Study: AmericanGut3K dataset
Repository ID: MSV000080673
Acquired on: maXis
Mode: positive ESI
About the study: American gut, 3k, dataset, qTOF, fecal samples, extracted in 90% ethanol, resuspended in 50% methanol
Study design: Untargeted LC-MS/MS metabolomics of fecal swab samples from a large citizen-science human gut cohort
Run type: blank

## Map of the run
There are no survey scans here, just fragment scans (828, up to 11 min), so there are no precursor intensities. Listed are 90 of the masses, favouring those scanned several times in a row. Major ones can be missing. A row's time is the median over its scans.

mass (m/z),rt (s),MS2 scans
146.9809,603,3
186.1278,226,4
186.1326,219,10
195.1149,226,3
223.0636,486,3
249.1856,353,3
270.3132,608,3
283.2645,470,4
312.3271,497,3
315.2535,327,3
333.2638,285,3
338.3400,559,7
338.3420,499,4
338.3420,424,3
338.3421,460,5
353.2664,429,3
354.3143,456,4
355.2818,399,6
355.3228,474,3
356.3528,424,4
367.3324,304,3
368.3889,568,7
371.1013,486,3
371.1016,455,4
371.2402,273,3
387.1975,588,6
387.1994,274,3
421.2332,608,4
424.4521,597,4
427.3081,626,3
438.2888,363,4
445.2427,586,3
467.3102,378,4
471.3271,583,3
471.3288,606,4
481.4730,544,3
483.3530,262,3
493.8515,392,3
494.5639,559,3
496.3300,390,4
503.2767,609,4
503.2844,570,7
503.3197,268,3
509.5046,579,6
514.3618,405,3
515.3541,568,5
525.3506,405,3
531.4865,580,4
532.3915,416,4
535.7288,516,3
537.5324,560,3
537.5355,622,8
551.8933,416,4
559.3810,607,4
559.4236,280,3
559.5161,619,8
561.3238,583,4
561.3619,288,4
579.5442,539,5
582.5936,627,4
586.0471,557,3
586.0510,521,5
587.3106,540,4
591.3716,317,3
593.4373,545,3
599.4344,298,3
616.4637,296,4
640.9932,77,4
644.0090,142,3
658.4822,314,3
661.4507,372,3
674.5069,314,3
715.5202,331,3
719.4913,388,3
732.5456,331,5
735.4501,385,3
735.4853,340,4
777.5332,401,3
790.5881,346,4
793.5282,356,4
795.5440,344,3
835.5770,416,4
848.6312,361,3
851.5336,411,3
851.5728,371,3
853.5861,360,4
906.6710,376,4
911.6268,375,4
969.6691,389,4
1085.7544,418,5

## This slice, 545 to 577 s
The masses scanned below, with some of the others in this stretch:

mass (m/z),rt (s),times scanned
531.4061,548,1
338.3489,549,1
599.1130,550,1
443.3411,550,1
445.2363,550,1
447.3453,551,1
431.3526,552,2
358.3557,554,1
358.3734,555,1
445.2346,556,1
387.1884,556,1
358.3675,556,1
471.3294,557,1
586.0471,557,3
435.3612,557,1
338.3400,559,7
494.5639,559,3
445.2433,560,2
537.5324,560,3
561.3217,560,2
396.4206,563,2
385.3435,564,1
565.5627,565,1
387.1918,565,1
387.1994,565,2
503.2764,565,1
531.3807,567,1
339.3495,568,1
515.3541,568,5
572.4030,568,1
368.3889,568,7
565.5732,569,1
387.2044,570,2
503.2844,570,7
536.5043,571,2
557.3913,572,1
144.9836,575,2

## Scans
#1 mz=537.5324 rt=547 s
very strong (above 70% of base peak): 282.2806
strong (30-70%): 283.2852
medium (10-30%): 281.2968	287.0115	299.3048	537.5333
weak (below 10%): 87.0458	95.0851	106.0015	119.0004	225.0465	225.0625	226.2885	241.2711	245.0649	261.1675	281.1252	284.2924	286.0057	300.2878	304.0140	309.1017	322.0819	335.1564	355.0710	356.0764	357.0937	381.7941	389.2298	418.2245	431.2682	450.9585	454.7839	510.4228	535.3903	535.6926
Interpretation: Best ion formula, uncertain: C34H69N2O2+. This scan alone may not settle the call.

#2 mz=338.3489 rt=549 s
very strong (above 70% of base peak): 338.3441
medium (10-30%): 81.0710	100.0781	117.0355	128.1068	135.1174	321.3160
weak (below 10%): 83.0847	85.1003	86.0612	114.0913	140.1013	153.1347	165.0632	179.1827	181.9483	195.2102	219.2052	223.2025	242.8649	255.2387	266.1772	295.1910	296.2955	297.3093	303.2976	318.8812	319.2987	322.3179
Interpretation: Fragments with one fitting formula: 135.1174 C10H15+, 85.1003 C6H13+, 83.0847 C6H11+.

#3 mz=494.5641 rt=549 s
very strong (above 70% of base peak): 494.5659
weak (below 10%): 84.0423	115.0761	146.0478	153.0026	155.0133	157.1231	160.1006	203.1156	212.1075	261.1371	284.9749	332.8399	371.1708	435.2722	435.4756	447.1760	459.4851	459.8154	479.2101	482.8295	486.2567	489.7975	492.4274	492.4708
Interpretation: Best ion formula, uncertain: C34H72N+. This scan alone may not settle the call.

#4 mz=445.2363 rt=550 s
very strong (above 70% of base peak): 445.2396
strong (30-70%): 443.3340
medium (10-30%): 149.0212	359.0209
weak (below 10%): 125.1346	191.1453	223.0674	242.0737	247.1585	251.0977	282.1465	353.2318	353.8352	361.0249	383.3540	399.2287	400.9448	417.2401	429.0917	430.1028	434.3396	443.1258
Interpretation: Precursor loses CO to 417.2401, CH2O2 to 399.2287.

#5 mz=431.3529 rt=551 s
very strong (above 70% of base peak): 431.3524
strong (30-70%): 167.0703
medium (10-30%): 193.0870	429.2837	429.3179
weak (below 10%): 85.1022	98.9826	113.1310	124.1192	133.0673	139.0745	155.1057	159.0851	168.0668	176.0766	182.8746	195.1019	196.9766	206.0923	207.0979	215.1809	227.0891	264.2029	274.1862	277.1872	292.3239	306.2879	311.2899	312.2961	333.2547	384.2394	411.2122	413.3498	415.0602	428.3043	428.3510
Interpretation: Best ion formula, uncertain: C28H47O3+. This scan alone may not settle the call.

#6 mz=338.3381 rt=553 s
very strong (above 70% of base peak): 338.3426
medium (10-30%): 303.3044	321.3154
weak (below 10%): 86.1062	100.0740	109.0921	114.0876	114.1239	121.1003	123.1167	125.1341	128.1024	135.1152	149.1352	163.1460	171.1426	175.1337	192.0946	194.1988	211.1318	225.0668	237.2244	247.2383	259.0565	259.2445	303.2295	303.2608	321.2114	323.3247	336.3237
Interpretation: Fragments with one fitting formula: 123.1167 C9H15+, 121.1003 C9H13+.

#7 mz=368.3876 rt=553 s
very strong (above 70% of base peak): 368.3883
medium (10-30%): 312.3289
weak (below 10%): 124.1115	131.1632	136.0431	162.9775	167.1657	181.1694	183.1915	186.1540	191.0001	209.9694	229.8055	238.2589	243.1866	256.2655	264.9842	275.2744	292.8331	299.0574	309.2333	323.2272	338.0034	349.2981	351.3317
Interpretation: Best ion formula, uncertain: C24H50NO+. This scan alone may not settle the call.

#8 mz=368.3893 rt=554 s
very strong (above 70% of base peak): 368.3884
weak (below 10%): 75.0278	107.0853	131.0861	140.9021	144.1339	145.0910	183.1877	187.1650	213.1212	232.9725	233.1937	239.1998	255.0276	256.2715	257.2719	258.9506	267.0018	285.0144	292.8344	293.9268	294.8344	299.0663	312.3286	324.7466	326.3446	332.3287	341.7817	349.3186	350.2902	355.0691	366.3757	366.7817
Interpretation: Best ion formula, uncertain: C24H50NO+. This scan alone may not settle the call.

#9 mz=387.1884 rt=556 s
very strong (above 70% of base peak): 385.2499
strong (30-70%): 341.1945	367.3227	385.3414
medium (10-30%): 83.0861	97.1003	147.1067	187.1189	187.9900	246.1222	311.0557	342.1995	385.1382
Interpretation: Fragments with one fitting formula: 97.1003 C7H13+, 83.0861 C6H11+.

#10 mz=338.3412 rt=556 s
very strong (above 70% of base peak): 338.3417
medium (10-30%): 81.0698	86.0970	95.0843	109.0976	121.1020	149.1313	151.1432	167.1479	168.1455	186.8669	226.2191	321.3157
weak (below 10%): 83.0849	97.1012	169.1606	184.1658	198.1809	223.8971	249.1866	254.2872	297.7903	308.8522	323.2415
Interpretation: Ion C22H44NO+, likely [M+H]+ of C22H43NO; structure open.

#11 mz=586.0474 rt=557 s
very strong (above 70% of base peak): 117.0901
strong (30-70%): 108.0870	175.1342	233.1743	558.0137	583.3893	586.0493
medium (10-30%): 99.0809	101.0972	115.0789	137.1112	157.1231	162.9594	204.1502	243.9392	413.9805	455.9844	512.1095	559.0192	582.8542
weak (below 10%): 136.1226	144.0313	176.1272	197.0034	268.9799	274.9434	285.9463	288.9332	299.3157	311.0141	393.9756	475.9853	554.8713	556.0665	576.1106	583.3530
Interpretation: Precursor loses C2H4 to 558.0137. Fragments with one fitting formula: 99.0809 C6H11O+.

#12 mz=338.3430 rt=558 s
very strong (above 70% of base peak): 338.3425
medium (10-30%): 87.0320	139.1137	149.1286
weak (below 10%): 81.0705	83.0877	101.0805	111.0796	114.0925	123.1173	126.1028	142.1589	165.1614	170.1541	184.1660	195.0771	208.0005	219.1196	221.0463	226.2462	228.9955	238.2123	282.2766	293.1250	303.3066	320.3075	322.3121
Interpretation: Best ion formula, uncertain: C22H44NO+. This scan alone may not settle the call.

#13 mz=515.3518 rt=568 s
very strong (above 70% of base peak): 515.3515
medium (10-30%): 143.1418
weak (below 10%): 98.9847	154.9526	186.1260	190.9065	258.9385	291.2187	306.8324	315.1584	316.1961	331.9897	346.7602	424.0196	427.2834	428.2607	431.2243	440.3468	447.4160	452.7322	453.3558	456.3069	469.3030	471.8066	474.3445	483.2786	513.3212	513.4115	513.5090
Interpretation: Best ion formula, uncertain: C28H52O6P+. This scan alone may not settle the call.

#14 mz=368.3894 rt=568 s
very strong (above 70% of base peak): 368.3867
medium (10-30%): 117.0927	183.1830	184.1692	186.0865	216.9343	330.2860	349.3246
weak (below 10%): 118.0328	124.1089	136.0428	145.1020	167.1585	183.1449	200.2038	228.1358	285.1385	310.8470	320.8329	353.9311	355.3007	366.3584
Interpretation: Best ion formula, uncertain: C24H50NO+. This scan alone may not settle the call.

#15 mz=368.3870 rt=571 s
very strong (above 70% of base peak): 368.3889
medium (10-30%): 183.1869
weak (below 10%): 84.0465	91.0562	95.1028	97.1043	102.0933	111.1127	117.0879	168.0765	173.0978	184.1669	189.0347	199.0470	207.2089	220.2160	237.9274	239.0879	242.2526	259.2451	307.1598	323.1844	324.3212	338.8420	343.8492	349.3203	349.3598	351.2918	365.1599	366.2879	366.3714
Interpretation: Best ion formula, uncertain: C24H50NO+. This scan alone may not settle the call.

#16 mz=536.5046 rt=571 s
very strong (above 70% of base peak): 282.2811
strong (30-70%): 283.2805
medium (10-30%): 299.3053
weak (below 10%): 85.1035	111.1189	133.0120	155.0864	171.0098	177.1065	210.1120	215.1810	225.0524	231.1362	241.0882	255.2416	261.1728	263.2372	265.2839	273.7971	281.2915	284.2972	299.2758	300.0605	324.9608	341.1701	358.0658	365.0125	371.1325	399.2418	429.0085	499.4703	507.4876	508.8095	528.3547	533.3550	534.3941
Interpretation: Ion formula C34H66NO3+; adduct and structure open. This scan alone may not settle the call.

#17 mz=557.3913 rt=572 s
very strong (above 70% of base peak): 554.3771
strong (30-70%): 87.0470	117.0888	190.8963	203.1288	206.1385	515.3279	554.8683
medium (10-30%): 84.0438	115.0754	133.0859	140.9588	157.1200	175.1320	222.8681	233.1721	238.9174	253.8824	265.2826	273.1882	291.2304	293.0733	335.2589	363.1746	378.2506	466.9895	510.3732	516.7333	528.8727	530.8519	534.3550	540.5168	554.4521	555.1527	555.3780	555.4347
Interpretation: Fragments with one fitting formula: 115.0754 C6H11O2+, 84.0438 C4H6NO+. Possible markers: 84.0438 (glutamate or glutamine fragment).

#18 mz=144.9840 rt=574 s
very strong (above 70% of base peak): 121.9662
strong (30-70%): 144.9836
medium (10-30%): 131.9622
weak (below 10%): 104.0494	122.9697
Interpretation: Best ion formula, uncertain: C5H2N2NaS+. This scan alone may not settle the call. Much of the strong signal is not assigned to this ion.

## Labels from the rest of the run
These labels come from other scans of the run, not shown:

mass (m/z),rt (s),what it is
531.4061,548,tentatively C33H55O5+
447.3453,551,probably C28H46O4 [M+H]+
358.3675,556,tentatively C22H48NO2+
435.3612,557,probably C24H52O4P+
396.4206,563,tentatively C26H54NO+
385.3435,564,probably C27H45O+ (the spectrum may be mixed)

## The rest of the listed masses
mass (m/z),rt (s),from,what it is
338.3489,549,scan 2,unknown
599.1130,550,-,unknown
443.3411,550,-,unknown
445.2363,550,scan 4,unknown
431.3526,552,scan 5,tentatively C28H47O3+
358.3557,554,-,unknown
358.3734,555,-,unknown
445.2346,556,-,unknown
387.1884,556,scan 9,unknown
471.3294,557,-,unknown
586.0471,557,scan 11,unknown
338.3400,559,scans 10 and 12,probably C22H43NO [M+H]+
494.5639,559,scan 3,tentatively C34H72N+
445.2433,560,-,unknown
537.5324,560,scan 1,tentatively C34H69N2O2+
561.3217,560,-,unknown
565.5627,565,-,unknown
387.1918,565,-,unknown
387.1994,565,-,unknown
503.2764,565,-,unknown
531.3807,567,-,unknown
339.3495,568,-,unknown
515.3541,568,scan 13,tentatively C28H52O6P+
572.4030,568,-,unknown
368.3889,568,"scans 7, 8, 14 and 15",tentatively C24H50NO+
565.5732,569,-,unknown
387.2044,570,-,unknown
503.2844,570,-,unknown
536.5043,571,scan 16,probably C34H66NO3+
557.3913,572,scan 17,unknown
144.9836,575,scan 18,tentatively C5H2N2NaS+ (the spectrum may be mixed)